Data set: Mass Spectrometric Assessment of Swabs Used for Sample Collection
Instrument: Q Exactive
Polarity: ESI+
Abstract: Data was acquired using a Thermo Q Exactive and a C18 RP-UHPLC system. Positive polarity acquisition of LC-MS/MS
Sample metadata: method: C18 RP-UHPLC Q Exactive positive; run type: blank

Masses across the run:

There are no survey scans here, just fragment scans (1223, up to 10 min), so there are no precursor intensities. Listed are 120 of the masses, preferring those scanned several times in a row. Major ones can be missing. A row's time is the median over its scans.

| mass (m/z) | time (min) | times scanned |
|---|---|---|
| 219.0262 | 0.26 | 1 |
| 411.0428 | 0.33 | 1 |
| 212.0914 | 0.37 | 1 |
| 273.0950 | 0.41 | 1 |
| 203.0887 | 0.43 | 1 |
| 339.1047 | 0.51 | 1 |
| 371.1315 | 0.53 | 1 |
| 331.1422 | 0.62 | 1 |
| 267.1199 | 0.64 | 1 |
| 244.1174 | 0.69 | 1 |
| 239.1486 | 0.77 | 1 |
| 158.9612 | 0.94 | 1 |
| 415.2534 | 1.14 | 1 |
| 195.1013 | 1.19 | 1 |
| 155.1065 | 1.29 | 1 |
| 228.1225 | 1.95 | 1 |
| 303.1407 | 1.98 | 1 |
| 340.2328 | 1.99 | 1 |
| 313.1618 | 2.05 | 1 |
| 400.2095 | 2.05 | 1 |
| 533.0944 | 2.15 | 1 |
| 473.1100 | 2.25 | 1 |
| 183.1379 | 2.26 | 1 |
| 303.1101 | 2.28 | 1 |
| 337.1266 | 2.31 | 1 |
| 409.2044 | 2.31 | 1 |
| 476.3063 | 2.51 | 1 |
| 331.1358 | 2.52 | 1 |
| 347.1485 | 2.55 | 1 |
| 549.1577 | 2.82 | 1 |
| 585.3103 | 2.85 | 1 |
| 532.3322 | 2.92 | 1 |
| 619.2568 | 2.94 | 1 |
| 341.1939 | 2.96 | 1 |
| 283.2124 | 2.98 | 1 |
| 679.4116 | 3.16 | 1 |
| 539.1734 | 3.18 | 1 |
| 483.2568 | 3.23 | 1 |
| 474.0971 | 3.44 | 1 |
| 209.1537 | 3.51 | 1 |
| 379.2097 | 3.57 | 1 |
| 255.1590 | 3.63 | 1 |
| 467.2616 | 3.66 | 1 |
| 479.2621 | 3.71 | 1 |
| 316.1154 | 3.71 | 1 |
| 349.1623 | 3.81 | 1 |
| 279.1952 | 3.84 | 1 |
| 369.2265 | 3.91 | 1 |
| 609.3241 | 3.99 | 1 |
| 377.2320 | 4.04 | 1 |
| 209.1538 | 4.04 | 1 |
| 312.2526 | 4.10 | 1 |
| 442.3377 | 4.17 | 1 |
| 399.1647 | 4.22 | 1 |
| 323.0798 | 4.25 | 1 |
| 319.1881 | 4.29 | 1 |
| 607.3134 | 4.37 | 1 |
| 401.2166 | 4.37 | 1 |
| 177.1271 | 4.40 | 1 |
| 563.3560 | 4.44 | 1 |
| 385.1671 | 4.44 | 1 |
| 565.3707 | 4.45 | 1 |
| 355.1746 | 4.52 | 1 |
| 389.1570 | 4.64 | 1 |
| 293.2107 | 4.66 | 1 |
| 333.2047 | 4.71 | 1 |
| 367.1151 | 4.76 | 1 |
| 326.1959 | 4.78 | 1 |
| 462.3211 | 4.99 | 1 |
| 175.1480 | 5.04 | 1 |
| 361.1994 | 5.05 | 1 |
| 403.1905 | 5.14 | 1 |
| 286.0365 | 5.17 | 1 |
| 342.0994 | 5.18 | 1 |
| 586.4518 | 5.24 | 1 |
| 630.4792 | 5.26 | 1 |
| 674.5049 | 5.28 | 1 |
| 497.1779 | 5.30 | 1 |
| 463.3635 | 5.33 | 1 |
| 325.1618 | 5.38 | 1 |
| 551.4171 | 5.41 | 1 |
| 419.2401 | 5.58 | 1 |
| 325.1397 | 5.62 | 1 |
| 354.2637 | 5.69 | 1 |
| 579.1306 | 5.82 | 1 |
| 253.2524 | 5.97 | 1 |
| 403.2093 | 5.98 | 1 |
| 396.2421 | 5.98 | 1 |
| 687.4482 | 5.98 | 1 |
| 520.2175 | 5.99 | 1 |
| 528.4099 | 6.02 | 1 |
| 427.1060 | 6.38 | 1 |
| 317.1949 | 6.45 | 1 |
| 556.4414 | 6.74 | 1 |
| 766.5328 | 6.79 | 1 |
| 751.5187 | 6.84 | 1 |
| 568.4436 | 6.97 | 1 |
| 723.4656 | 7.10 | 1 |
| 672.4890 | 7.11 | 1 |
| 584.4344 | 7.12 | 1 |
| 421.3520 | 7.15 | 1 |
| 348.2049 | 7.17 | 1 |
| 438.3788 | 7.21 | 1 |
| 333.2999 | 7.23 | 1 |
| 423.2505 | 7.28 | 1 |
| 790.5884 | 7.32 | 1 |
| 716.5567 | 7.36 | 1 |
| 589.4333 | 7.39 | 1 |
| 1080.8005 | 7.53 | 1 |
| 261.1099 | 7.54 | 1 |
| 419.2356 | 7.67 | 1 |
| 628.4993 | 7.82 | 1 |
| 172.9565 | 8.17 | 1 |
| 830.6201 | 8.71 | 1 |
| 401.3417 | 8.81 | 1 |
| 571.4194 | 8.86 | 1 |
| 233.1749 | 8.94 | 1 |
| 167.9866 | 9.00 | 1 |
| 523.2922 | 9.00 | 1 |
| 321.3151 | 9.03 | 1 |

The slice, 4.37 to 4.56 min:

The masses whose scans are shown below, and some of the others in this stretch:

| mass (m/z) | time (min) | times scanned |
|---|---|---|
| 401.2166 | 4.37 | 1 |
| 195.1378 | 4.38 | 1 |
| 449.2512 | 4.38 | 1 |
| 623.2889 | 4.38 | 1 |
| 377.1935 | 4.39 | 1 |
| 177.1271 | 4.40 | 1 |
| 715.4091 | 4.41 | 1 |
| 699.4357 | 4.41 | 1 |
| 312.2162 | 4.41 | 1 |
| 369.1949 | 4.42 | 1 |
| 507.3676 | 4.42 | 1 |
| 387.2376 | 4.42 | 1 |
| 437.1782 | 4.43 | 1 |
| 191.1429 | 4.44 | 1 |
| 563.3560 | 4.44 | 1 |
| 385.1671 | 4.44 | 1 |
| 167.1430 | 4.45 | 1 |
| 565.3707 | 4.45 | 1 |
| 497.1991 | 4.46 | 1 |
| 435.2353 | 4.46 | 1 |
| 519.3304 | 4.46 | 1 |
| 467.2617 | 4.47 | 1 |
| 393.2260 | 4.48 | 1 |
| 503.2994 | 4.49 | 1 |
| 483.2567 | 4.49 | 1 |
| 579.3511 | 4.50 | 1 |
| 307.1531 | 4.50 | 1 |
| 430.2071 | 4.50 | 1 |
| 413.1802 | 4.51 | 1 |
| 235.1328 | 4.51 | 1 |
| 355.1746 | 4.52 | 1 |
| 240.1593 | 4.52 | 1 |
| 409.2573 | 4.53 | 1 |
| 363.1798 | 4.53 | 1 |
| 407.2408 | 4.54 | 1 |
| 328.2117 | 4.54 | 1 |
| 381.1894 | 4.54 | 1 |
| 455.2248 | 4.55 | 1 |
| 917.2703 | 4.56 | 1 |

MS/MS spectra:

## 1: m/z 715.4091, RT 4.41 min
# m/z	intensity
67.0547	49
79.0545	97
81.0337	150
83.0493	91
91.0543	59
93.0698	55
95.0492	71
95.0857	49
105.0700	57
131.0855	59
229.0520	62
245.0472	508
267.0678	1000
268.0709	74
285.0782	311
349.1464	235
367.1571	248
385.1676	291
Small ions: 95.0492 C6H7O+, 91.0543 C7H7+, 83.0493 C5H7O+, 81.0337 C5H5O+, 79.0545 C6H7+. Formula candidates: C46H55N2O5+, score 0.13. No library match.

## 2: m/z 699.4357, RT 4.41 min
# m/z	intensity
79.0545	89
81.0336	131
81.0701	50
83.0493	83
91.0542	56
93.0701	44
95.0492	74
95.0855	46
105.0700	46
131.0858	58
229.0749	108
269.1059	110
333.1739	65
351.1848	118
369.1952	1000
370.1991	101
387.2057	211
Small ions: 131.0858 C10H11+, 95.0492 C6H7O+, 83.0493 C5H7O+, 81.0336 C5H5O+, 79.0545 C6H7+. Formula candidates: C34H69O10P2+, score 0.20; C39H65NaO7P+, score 0.08. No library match.

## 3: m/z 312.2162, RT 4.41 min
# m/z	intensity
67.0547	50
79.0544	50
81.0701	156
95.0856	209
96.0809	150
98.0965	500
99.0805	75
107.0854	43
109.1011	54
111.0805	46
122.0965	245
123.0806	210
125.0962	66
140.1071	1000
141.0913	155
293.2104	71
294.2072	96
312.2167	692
Composition C17H30NO4+; not identified further. Confidence 0.99.

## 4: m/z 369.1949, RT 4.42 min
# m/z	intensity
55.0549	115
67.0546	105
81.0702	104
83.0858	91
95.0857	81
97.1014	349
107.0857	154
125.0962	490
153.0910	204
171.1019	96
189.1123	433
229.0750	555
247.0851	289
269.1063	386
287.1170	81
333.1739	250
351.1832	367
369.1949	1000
Mass differences fit 2 H2O to 333.1739. Small ions: 125.0962 C8H13O+, 107.0857 C8H11+, 97.1014 C7H13+, 67.0546 C5H7+, 55.0549 C4H7+. Formula candidates: C16H35O5P2+, score 0.53; C16H33O7S+, score 0.09. The first would be C16H34O5P2 as [M+H]+. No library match.

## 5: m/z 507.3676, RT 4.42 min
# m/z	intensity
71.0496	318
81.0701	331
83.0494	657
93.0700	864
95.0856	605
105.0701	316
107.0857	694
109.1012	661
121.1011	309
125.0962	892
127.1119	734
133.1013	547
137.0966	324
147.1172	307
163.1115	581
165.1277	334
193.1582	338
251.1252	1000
Ion formula probably C30H51O6+. Confidence 0.57.
Possible structures for C30H50O6 [M+H]+ (probability): C=C(C)C1CCC(C)(C2CCC3(C)OC(C(C)=CCC4OC(C(C)(C)O)CCC4(C)O)CCC3O2)O1 (0.14) | none of these (0.86)

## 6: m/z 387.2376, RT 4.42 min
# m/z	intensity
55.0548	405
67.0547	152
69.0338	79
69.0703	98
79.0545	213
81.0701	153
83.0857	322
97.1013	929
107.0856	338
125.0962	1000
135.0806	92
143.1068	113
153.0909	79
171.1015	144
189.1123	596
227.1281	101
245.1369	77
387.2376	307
Composition C20H35O7+; not identified further. Confidence 1.00.

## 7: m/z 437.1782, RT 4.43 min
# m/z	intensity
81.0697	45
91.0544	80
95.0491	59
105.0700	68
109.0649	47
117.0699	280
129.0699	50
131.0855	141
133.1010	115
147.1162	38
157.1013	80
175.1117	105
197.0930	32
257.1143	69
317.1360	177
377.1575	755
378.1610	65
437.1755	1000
Mass differences fit C2H4O2 to 377.1575. Small ions: 157.1013 C12H13+, 133.1010 C10H13+, 131.0855 C10H11+, 117.0699 C9H9+, 91.0544 C7H7+. No formula scored well. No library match.

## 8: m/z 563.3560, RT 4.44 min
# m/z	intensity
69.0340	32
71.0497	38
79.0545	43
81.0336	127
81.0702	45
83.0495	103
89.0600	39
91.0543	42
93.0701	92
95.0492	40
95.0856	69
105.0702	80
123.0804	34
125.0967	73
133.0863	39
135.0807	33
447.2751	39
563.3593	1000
Ion formula probably C32H51O8+. This scan alone may not settle the call. Confidence 0.64.

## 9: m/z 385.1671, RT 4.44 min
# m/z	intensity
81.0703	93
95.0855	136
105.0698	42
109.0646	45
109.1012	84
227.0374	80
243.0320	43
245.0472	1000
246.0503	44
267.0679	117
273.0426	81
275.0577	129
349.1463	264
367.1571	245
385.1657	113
Reads as iron adduct ion (FeC18H33O5+). Confidence 0.66.

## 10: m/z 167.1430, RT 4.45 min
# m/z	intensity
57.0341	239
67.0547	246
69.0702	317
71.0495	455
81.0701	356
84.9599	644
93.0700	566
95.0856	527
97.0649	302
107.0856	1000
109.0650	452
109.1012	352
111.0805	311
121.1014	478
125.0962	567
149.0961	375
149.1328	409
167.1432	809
Mass differences fit H2O to 149.1328, C3H6 to 125.0962, C2H6O to 121.1014, C4H8 to 111.0805. Likely formula C11H18O ([M+H]+, ion C11H19O+). Confidence 0.81.

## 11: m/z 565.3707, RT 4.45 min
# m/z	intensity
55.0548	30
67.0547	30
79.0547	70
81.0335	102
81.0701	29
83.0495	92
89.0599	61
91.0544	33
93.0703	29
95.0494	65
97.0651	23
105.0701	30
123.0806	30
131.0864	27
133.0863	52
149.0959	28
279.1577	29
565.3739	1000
Small ions: 95.0494 C6H7O+, 89.0599 C4H9O2+, 83.0495 C5H7O+, 81.0335 C5H5O+, 79.0547 C6H7+. Formula candidates: C32H53O8+, score 0.15; C30H54NaO8+, score 0.11. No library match.

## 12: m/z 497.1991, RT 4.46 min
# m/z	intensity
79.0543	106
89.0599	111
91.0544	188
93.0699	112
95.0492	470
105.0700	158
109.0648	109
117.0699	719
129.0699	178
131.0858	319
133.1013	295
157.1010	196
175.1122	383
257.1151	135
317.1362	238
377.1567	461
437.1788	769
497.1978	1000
Mass differences fit C2H4O2 to 437.1788, C6H12O6 to 317.1362. Likely formula C22H34O11 ([M+Na]+, ion C22H34NaO11+). Confidence 0.80.

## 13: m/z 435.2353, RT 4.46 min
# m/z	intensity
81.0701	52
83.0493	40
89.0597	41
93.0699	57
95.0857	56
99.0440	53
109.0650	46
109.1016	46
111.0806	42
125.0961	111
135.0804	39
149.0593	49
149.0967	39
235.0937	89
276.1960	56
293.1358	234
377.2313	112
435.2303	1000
Small ions: 125.0961 C8H13O+, 99.0440 C5H7O2+, 95.0857 C7H11+, 93.0699 C7H9+, 81.0701 C6H9+. No formula scored well. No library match.

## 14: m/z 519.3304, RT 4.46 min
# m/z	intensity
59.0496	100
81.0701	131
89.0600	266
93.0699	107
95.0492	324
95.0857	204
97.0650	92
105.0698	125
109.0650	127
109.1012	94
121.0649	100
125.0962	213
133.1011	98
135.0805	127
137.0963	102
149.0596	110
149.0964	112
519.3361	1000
Small ions: 125.0962 C8H13O+, 95.0857 C7H11+, 95.0492 C6H7O+, 89.0600 C4H9O2+, 81.0701 C6H9+. Formula candidates: C30H47O7+, score 0.85. The first would be C30H46O7 as [M+H]+. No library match. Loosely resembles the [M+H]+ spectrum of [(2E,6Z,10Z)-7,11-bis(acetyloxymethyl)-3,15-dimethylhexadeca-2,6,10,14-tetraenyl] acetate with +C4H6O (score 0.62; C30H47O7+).

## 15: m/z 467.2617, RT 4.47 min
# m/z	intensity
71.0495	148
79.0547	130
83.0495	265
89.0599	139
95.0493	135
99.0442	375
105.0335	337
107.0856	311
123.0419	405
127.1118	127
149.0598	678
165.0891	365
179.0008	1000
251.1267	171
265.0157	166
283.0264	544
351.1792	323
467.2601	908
Small ions: 107.0856 C8H11+, 99.0442 C5H7O2+, 89.0599 C4H9O2+, 83.0495 C5H7O+, 71.0495 C4H7O+. No formula scored well. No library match.

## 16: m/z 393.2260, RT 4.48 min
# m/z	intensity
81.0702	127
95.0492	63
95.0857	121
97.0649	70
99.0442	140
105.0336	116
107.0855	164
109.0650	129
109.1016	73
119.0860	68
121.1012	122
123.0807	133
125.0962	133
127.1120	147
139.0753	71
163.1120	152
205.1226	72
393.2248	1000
Likely formula C20H34O6 ([M+Na]+, ion C20H34NaO6+). Confidence 0.75.

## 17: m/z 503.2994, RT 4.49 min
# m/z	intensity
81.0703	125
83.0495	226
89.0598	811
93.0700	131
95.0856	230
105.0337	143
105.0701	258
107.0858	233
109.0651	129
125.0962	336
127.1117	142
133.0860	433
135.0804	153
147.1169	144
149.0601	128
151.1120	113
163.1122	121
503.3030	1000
Small ions: 133.0860 C6H13O3+, 125.0962 C8H13O+, 107.0858 C8H11+, 105.0701 C8H9+, 89.0598 C4H9O2+. Formula candidates: C29H43O7+, score 0.87. The first would be C29H42O7 as [M+H]+. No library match.

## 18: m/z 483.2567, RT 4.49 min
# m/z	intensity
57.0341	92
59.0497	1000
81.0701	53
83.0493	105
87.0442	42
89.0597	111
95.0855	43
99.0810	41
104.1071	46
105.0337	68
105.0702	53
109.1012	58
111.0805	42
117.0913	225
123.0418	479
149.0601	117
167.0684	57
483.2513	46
Small ions: 117.0913 C6H13O2+, 89.0597 C4H9O2+, 83.0493 C5H7O+, 59.0497 C3H7O+, 57.0341 C3H5O+. No formula scored well. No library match.

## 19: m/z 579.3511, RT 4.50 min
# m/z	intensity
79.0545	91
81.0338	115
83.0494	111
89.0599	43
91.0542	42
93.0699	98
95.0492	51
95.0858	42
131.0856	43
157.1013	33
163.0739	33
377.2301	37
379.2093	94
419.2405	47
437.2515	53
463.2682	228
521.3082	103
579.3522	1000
Ion formula probably C32H51O9+. This scan alone may not settle the call. Confidence 0.87.

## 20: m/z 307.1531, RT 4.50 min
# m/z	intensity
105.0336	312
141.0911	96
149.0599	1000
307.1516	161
Ion formula probably C17H23O5+. This ion alone may not settle the call. Confidence 0.65.

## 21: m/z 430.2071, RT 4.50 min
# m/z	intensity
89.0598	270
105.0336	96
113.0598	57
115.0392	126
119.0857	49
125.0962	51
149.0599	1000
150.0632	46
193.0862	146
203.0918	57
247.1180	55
Likely formula C20H28O9 ([M+NH4]+, ion C20H32NO9+). Confidence 0.93. Class: Benzene and substituted derivatives.
Possible structures for C20H28O9 [M+NH4]+ (probability): O=C(CCCC(=O)OCCOCCOC(=O)c1ccccc1)OCCOCCO (in silico) (0.13) | none of these (0.87)

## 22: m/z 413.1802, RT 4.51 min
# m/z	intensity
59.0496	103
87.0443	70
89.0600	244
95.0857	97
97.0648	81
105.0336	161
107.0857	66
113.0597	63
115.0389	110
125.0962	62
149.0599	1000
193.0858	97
Comes out with scan 21, and together they fit one molecule, C20H28O9, as [M+NH4]+ there and [M+H]+ here. So this ion is probably C20H29O9+.

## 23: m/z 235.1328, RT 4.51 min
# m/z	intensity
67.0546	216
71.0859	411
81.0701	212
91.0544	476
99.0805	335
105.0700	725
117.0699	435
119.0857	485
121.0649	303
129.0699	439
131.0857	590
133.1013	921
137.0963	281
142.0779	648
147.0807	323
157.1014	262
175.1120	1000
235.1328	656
Composition C14H19O3+; not identified further. Confidence 1.00.

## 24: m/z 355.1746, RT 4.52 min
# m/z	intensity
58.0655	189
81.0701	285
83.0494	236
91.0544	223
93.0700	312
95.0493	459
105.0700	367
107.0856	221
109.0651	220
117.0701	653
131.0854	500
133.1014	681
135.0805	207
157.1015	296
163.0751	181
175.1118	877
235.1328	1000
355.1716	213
Likely formula C18H26O7 ([M+H]+, ion C18H27O7+). Confidence 0.94.

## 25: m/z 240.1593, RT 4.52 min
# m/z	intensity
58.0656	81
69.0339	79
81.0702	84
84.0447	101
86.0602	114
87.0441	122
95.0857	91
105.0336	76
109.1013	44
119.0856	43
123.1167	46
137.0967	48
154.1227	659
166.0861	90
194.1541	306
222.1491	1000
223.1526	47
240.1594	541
Likely formula C13H21NO3 ([M+H]+, ion C13H22NO3+). Confidence 0.79.

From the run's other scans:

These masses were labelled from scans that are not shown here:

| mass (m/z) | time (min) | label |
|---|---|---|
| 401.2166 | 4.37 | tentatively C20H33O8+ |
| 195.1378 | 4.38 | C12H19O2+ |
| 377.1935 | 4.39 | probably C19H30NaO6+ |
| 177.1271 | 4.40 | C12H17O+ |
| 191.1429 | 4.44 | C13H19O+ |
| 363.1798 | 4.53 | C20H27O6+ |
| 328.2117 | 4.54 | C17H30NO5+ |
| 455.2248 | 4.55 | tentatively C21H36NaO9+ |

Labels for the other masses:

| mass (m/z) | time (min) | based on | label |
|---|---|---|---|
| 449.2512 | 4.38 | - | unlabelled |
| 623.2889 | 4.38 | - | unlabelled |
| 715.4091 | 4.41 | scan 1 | unlabelled |
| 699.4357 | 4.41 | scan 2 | unlabelled |
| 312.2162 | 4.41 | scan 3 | C17H30NO4+ |
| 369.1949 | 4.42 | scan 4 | unlabelled |
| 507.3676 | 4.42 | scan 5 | tentatively C30H51O6+ |
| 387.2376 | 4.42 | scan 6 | C20H35O7+ |
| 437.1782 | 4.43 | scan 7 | unlabelled |
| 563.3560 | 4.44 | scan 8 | tentatively C32H51O8+ |
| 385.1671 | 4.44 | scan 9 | probably an iron adduct ion |
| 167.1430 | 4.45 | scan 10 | probably C11H18O [M+H]+ |
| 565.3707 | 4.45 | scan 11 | unlabelled |
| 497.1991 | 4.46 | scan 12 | probably C22H34O11 [M+Na]+ |
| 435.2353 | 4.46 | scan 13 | unlabelled |
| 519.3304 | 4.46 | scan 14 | unlabelled |
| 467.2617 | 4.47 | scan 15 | unlabelled |
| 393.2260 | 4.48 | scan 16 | probably C20H34O6 [M+Na]+ |
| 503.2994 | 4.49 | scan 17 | unlabelled |
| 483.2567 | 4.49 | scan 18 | unlabelled |
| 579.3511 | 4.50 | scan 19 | tentatively C32H51O9+ |
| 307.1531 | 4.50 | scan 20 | tentatively C17H23O5+ |
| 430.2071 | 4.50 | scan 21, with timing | probably [M+NH4]+ of the molecule that gives 413.1802 (C20H28O9) |
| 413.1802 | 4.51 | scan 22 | probably C20H28O9 [M+H]+ |
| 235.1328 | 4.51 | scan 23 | C14H19O3+ |
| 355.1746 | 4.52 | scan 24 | probably C18H26O7 [M+H]+ |
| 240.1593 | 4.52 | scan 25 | probably C13H21NO3 [M+H]+ |
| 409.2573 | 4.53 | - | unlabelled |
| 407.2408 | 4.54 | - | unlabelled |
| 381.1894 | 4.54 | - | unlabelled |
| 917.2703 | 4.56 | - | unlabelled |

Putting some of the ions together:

- At 4.51 min, 2 masses probably come from one molecule, C20H28O9: 413.1802 [M+H]+ and 430.2071 [M+NH4]+.